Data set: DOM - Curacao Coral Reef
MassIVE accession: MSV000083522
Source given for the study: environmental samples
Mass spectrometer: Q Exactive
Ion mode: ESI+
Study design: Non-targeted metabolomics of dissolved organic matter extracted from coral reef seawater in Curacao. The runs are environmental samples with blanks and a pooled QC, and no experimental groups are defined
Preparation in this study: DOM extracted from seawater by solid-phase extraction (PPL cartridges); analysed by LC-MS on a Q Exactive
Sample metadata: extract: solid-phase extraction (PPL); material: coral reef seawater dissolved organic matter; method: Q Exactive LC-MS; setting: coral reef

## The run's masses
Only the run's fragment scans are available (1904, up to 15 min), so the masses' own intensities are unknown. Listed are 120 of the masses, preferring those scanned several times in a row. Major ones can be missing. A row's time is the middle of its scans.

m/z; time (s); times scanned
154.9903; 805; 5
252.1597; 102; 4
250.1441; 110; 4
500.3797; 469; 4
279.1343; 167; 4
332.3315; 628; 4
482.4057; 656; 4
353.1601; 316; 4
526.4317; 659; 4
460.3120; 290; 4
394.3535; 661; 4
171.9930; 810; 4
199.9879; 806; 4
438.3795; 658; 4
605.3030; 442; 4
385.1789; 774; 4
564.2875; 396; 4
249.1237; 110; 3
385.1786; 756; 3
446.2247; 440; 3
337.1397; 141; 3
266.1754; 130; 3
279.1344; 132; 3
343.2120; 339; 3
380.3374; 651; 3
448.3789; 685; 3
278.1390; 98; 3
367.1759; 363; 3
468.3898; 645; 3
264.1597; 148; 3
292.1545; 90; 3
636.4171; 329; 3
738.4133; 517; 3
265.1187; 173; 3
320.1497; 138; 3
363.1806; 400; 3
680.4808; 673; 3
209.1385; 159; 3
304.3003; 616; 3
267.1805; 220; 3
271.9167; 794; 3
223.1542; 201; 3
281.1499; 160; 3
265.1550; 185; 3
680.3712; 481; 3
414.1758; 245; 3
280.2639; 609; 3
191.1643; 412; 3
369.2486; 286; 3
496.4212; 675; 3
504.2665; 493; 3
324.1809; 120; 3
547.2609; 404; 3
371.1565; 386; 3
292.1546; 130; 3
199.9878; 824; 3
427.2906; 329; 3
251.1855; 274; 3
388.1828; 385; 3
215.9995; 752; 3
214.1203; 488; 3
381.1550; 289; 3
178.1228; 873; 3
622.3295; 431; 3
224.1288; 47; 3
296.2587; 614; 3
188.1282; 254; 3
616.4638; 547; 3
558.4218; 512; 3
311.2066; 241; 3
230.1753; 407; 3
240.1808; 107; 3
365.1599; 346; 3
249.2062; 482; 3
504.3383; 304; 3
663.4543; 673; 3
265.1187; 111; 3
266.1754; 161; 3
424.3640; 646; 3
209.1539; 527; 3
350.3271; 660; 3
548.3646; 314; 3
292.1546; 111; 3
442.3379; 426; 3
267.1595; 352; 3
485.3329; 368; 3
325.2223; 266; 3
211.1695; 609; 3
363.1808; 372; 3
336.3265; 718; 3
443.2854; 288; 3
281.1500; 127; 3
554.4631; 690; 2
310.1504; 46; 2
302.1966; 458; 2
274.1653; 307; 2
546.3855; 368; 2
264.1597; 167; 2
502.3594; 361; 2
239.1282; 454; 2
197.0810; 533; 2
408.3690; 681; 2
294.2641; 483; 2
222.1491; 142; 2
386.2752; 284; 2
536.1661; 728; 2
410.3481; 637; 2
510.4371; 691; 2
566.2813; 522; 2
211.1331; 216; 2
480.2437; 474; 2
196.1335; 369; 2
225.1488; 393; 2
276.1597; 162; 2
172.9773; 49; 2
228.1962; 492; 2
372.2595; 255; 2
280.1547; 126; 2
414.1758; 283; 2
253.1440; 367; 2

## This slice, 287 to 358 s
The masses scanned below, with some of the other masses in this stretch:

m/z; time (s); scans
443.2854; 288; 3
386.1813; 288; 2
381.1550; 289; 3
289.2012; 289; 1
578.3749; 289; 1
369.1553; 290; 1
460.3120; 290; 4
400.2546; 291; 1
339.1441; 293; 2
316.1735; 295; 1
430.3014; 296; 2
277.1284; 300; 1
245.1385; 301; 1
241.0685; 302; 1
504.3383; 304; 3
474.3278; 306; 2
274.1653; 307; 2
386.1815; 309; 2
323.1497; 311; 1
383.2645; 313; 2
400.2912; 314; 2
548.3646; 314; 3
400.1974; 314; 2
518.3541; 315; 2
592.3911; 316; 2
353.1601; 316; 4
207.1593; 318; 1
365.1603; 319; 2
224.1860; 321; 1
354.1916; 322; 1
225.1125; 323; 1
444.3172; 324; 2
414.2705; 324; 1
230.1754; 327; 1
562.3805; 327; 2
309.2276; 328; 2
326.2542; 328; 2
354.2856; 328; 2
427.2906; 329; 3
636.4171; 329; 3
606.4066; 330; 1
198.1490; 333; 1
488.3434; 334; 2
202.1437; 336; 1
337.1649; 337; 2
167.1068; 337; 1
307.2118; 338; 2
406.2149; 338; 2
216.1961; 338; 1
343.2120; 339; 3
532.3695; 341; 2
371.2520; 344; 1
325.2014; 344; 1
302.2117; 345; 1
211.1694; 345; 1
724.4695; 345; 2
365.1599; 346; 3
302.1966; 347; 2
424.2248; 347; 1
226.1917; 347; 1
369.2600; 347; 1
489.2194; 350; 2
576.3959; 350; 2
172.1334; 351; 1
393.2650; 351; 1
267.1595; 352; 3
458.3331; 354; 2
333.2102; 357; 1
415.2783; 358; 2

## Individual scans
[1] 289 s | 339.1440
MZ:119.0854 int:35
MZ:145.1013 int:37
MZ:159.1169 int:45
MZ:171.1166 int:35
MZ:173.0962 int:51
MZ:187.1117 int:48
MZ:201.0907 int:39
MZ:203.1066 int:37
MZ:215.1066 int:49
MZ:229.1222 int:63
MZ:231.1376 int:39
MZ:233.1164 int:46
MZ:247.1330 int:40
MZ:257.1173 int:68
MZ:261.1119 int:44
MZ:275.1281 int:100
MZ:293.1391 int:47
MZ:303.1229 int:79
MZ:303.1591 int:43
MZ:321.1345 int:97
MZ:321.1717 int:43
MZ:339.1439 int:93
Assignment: Likely formula C17H22O7 ([M+H]+, ion C17H23O7+). Estimated probability 0.96.

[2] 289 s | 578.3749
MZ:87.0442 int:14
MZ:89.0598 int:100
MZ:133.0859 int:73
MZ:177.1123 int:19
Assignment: Likely formula C25H52O13 ([M+NH4]+, ion C25H56NO13+). Estimated probability 0.99. Class: Organooxygen compounds.

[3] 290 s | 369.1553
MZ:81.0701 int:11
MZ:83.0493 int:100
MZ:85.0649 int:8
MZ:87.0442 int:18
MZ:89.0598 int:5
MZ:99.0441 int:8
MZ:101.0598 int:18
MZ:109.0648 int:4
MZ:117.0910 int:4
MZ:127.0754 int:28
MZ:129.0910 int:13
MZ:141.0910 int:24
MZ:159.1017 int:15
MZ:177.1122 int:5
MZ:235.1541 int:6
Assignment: Best ion formula, uncertain: C18H25O8+. Estimated probability 0.72.

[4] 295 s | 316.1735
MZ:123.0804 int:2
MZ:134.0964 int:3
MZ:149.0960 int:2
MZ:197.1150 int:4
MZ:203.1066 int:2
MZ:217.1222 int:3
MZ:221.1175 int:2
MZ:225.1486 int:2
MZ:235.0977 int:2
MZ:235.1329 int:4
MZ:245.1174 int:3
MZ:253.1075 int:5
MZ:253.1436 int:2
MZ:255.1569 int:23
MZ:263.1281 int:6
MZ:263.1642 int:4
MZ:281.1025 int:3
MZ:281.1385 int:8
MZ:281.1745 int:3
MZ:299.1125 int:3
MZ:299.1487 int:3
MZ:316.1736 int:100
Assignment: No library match. No formula scored well. Fragments with one fitting formula: 149.0960 C10H13O+, 134.0964 C9H12N+, 123.0804 C8H11O+.

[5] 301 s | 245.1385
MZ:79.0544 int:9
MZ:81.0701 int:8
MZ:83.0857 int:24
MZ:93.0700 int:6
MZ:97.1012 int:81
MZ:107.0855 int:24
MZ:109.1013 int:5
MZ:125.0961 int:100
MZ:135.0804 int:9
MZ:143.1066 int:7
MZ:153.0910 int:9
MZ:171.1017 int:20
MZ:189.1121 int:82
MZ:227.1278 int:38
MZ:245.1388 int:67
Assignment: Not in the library, but it fragments like Diethyl 2-methyl-3-oxosuccinate (CCOC(=O)C(=O)C(C)C(=O)OCC) offset by +42.0470 = +C3H6. Formula C12H20O5, [M+H]+. The formula is firmer than the structure.

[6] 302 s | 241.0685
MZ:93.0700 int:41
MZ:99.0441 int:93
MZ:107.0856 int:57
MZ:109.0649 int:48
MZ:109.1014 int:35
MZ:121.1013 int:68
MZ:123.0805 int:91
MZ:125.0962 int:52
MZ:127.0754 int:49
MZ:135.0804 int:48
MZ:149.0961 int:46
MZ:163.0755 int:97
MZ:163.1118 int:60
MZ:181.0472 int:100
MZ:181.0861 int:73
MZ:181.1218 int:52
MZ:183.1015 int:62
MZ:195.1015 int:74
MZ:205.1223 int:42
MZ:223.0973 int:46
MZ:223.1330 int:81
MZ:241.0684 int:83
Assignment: Likely formula C9H14O6 ([M+Na]+, ion C9H14NaO6+). Estimated probability 0.98.
Possible structures for C9H14O6 [M+Na]+ (probability): triacetin, CC(=O)OCC(COC(C)=O)OC(C)=O (0.19) | 1,1-diacetyloxypropan-2-yl acetate, CC(=O)OC(C)C(OC(C)=O)OC(C)=O (0.08) | other (0.73)

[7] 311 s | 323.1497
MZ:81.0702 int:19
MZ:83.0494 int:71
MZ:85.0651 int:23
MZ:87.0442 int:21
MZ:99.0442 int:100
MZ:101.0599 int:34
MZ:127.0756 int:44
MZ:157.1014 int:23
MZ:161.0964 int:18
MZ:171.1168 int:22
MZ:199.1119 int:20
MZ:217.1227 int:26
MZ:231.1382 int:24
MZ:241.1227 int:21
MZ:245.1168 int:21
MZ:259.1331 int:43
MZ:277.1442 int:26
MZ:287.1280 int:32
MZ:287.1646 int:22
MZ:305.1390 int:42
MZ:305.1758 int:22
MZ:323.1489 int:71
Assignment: The ion is C17H23O6+. Estimated probability 0.97.

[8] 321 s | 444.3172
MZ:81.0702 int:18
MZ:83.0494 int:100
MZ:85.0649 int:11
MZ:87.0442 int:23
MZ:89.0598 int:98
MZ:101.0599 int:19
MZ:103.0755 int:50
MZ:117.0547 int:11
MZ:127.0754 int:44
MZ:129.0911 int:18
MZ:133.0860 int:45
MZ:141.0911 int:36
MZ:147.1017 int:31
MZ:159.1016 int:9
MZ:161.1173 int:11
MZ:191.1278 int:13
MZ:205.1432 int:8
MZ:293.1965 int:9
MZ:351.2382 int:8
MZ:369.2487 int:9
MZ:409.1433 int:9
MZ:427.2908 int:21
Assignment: Likely formula C20H42O9 ([M+NH4]+, ion C20H46NO9+). Estimated probability 0.99.

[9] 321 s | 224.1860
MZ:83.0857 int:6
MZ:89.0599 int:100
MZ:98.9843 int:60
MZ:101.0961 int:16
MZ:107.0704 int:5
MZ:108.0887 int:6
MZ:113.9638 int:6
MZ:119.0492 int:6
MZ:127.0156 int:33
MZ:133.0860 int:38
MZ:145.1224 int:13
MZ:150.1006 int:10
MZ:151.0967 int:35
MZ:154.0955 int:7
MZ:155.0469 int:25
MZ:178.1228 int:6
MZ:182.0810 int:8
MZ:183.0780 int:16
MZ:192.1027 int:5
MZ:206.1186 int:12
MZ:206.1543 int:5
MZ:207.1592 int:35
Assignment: Best ion formula, uncertain: C10H26NO4+. Another ion of the same compound would help confirm this. Estimated probability 0.89.

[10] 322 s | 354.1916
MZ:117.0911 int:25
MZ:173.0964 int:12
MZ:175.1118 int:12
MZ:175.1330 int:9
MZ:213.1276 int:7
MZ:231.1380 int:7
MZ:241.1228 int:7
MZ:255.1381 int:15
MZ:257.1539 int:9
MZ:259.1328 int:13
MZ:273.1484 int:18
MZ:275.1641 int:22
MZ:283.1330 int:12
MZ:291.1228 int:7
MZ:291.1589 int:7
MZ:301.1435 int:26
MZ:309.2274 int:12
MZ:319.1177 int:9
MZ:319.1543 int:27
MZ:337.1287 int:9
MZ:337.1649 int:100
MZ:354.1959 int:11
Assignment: Likely formula C18H24O6 ([M+NH4]+, ion C18H28NO6+). Estimated probability 0.99.

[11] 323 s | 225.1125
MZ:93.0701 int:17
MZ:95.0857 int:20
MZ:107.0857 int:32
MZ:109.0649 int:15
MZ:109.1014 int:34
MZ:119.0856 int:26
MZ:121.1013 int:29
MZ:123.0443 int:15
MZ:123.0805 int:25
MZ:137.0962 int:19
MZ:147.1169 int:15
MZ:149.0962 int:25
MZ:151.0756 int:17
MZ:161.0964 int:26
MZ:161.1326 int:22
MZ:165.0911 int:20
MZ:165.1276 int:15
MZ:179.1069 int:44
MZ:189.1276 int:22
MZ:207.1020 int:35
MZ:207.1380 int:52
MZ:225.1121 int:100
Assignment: Likely formula C12H16O4 ([M+H]+, ion C12H17O4+). Estimated probability 0.83.

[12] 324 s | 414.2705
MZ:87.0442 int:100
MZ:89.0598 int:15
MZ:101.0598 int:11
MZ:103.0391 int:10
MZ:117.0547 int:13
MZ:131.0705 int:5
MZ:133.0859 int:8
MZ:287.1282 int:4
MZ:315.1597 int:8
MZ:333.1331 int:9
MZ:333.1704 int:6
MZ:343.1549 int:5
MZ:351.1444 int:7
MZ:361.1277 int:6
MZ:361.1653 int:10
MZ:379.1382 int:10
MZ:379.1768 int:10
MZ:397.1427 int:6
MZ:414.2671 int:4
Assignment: Likely formula C18H36O9 ([M+NH4]+, ion C18H40NO9+). Estimated probability 0.99.
Possible structures for C18H36O9 [M+NH4]+ (probability): CCOCCOCCOCCOCCOCCOCCOCCC(=O)OC (0.10) | CCOC(=O)CCOCCOCCOCCOCCOCCOCCOC (0.05) | CC(C)(C)OC(=O)COCCOCCOCCOCCOCCOCCO (0.03) | other (0.82)

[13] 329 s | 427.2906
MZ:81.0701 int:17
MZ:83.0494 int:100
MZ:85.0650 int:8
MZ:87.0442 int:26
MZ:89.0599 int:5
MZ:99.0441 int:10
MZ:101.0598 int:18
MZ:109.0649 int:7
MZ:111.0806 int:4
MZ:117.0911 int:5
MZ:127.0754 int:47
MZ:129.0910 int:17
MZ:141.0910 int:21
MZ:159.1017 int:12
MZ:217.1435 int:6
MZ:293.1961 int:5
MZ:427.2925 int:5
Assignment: Comes out with scan 8, and the two masses fit one molecule, C20H42O9, as [M+NH4]+ there and [M+H]+ here. The ion is then C20H43O9+.
Possible structures for C20H42O9 [M+H]+ (probability): CC(O)COCC(COCC(C)O)(COCC(C)O)COCC(C)OCC(C)O (0.44) | CC(O)COCC(CO)(COCC(C)OCC(C)O)COCC(C)OCC(C)O (0.18) | other (0.38)

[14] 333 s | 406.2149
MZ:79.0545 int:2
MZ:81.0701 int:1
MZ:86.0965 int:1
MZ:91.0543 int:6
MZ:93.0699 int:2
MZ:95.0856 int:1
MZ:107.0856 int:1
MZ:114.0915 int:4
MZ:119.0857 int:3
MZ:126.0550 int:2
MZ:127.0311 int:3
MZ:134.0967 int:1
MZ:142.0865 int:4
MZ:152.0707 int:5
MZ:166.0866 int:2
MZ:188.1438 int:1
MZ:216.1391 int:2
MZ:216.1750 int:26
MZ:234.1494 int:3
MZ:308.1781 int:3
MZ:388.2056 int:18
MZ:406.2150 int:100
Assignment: Tentatively halichlorine, CC1C=CC(O)C=C(Cl)CCOC(=O)C2=CCC3CCCC4(CCCC14)N3C2 or a related isomer (C23H32ClNO3, [M+H]+). Estimated probability 0.51.
Possible structures for C23H32ClNO3 [M+H]+ (probability): halichlorine, CC1C=CC(O)C=C(Cl)CCOC(=O)C2=CCC3CCCC4(CCCC14)N3C2 (0.27) | other (0.73)

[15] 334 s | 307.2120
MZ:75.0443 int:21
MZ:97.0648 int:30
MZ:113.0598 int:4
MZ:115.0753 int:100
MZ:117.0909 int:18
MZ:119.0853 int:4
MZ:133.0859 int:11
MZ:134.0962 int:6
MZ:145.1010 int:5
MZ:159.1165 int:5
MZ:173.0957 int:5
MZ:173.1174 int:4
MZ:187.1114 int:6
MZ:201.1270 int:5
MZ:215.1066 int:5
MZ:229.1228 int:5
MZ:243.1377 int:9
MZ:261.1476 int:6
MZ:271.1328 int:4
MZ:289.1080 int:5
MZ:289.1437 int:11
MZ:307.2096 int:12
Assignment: Likely formula C15H30O6 ([M+H]+, ion C15H31O6+). Estimated probability 0.84.

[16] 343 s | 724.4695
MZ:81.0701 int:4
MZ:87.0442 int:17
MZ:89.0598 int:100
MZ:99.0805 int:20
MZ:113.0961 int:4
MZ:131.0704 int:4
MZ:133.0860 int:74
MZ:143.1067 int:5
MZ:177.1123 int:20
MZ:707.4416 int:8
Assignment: Best ion formula, uncertain: C32H70NO16+. Estimated probability 0.59.
Possible structures for C32H66O16 [M+NH4]+ (probability): OCCOCCOCCOCCOCCOCCOCCOCCCCOCCOCCOCCOCCOCCOCCOCCO (in silico) (0.11) | CCOCCOCCOCCOCCOCCOCCOCCOCCOCCOCCOCCOCCOCCOCCOCCO (0.04) | other (0.85)

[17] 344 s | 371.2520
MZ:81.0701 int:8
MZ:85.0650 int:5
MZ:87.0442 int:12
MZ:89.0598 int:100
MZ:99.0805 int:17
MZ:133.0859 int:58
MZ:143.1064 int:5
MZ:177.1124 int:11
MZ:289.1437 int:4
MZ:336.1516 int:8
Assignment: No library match. No formula scored well. Fragments with one fitting formula: 133.0859 C6H13O3+, 99.0805 C6H11O+, 89.0598 C4H9O2+, 87.0442 C4H7O2+, 81.0701 C6H9+. Possible markers: 133.0859 (polyethylene glycol unit), 89.0598 (polyethylene glycol unit).

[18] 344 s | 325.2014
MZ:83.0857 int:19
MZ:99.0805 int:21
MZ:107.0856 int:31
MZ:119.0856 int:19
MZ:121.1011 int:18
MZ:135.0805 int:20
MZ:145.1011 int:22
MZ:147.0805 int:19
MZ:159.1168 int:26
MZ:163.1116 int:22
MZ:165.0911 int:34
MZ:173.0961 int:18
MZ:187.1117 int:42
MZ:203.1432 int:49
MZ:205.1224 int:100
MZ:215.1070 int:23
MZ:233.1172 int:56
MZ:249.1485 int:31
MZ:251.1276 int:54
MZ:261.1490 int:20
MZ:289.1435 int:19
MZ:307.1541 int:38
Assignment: Likely formula C18H28O5 ([M+H]+, ion C18H29O5+). Estimated probability 0.86.

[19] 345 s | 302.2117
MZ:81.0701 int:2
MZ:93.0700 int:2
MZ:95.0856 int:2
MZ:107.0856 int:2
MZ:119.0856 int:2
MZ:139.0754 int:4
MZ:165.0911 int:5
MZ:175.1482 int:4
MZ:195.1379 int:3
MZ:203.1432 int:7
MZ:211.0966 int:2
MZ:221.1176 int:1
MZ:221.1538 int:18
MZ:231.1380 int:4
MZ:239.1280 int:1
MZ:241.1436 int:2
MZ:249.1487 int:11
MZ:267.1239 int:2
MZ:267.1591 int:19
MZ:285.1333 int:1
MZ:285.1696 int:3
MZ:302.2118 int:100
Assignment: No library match. No formula scored well. Fragments with one fitting formula: 165.0911 C10H13O2+, 139.0754 C8H11O2+, 119.0856 C9H11+, 107.0856 C8H11+, 81.0701 C6H9+.

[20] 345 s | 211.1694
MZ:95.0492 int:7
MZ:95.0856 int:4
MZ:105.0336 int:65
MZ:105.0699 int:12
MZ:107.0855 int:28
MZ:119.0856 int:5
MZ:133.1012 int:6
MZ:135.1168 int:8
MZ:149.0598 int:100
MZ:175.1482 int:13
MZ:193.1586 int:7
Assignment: Likely formula C13H22O2 ([M+H]+, ion C13H23O2+).

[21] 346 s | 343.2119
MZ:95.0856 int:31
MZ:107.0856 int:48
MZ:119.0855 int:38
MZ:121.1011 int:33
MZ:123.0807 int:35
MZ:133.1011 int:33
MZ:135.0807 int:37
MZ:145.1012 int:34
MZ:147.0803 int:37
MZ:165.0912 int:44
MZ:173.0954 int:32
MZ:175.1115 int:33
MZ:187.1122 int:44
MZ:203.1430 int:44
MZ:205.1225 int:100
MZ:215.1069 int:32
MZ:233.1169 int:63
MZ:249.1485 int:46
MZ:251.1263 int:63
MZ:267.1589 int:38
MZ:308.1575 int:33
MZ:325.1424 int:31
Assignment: The ion is C18H31O6+. Another ion of the same compound would help confirm this. Estimated probability 0.97.

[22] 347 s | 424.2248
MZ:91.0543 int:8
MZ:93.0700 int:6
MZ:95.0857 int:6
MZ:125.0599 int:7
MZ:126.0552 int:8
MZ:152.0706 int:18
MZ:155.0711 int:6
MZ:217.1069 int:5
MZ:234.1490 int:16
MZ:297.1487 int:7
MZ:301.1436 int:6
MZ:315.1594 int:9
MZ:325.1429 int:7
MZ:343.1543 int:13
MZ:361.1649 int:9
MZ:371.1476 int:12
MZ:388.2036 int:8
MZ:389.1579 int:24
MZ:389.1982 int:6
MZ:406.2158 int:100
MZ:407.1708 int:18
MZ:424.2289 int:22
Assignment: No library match. No formula scored well. Fragments with one fitting formula: 152.0706 C8H10NO2+, 126.0552 C6H8NO2+, 125.0599 C7H9O2+, 93.0700 C7H9+, 91.0543 C7H7+.

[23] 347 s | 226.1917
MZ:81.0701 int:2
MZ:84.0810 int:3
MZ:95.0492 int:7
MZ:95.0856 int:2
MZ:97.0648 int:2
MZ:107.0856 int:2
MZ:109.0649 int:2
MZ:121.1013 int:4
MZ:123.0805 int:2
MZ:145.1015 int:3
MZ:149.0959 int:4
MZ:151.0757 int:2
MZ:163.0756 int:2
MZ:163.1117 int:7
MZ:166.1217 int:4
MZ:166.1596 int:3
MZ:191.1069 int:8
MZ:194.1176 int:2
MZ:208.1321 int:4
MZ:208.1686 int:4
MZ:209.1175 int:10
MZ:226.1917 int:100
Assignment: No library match. No formula scored well. Fragments with one fitting formula: 166.1596 C11H20N+, 123.0805 C8H11O+, 121.1013 C9H13+, 95.0492 C6H7O+, 84.0810 C5H10N+. Possible markers: 84.0810 (lysine or pipecolate immonium).

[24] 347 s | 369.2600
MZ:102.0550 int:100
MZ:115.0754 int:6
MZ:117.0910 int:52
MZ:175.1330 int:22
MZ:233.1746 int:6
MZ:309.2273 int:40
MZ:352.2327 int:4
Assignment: Likely formula C16H33NO7 ([M+NH4]+, ion C16H37N2O7+). Estimated probability 0.81.

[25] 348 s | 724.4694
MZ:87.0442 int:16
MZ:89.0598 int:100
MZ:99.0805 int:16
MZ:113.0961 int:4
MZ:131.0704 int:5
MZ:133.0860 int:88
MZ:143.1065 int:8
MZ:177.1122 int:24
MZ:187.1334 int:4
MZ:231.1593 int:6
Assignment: Best ion formula, uncertain: C32H70NO16+. Estimated probability 0.59.
Possible structures for C32H66O16 [M+NH4]+ (probability): OCCOCCOCCOCCOCCOCCOCCOCCCCOCCOCCOCCOCCOCCOCCOCCO (in silico) (0.11) | CCOCCOCCOCCOCCOCCOCCOCCOCCOCCOCCOCCOCCOCCOCCOCCO (0.04) | other (0.85)

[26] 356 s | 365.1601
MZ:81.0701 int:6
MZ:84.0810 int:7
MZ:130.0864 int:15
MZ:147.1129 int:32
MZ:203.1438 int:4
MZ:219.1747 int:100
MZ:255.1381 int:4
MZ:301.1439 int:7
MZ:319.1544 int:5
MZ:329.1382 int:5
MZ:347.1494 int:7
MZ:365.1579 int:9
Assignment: Likely formula C19H24O7 ([M+H]+, ion C19H25O7+). Estimated probability 0.82.

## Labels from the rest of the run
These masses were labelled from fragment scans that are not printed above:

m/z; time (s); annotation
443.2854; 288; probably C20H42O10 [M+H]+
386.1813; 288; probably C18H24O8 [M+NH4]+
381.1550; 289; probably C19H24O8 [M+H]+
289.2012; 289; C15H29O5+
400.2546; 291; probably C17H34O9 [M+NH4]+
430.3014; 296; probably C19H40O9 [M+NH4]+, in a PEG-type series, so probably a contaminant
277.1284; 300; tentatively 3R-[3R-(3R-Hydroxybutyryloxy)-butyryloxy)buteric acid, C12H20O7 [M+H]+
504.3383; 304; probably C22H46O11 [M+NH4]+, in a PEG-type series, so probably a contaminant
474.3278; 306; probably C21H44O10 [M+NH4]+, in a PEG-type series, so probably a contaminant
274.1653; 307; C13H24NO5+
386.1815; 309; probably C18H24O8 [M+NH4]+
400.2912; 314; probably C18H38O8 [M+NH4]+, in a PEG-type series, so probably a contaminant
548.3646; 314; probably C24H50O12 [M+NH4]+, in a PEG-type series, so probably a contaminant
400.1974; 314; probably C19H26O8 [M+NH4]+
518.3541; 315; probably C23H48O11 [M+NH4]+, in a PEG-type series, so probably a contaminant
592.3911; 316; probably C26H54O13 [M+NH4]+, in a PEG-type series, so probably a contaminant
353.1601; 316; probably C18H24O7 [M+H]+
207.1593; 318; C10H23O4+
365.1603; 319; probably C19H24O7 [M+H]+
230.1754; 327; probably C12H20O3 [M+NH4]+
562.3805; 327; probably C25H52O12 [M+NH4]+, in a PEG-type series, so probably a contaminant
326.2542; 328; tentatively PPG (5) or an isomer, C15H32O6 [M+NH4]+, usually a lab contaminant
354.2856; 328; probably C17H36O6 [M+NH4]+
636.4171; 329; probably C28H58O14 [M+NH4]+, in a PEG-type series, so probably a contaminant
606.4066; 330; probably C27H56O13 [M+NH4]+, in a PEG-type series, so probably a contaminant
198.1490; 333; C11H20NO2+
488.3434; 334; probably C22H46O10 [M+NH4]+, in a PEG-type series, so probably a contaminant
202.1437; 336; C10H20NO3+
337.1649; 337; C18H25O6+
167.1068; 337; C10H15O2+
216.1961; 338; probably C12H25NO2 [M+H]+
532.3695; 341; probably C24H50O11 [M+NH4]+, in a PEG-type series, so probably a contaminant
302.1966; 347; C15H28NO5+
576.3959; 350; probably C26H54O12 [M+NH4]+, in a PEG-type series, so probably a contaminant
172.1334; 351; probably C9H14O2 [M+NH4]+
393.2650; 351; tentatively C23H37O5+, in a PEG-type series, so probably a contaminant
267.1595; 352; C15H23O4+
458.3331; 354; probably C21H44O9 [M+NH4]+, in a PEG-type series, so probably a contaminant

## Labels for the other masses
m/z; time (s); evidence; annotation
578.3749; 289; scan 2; probably C25H52O13 [M+NH4]+, in a PEG-type series, so probably a contaminant
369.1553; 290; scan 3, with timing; probably [M+H]+ of the molecule that gives 386.1813 (C18H24O8)
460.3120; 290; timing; probably [M+NH4]+ of the molecule that gives 443.2854 (C20H42O10)
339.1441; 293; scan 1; probably C17H22O7 [M+H]+
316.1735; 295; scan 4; unassigned
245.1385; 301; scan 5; probably C12H20O5 [M+H]+
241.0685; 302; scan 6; probably C9H14O6 [M+Na]+
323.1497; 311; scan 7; C17H23O6+
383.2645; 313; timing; probably [M+H]+ of the molecule that gives 400.2912 (C18H38O8), in a PEG-type series, so probably a contaminant
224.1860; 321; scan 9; tentatively C10H26NO4+
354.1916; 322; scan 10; probably C18H24O6 [M+NH4]+
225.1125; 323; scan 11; probably C12H16O4 [M+H]+
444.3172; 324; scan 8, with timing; probably [M+NH4]+ of the molecule that gives 427.2906 (C20H42O9)
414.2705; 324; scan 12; probably C18H36O9 [M+NH4]+
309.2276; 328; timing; probably [M+H]+ of the molecule that gives 326.2542 (tentatively PPG (5) or an isomer), usually a lab contaminant
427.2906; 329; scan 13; probably C20H42O9 [M+H]+
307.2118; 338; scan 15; probably C15H30O6 [M+H]+
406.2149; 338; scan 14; tentatively halichlorine or an isomer, C23H32ClNO3 [M+H]+
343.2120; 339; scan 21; probably C18H31O6+
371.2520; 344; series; probably an ethoxylated polymer, one of a series 44.026 Da apart in neutral mass
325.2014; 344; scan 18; probably C18H28O5 [M+H]+
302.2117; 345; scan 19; unassigned
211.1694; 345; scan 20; probably C13H22O2 [M+H]+
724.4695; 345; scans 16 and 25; tentatively C32H70NO16+, in a PEG-type series, so probably a contaminant
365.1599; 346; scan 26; probably C19H24O7 [M+H]+
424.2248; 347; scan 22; unassigned
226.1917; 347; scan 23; unassigned
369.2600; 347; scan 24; probably C16H33NO7 [M+NH4]+
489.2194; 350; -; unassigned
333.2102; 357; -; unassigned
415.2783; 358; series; probably an ethoxylated polymer, one of a series 44.026 Da apart in neutral mass

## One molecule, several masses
- At 288 s, 2 masses probably come from one molecule, C20H42O10: 443.2854 [M+H]+ and 460.3120 [M+NH4]+.
- At 288 s, 2 masses probably come from one molecule, C18H24O8: 386.1813 [M+NH4]+ and 369.1553 [M+H]+.
- At 314 s, 2 masses probably come from one molecule, C18H38O8, in a PEG-type series, so probably a contaminant: 400.2912 [M+NH4]+ and 383.2645 [M+H]+.
- At 328 s, 2 masses probably come from one molecule, tentatively PPG (5) or an isomer (C15H32O6), usually a lab contaminant: 326.2542 [M+NH4]+ and 309.2276 [M+H]+.
- At 329 s, 2 masses probably come from one molecule, C20H42O9: 427.2906 [M+H]+ and 444.3172 [M+NH4]+.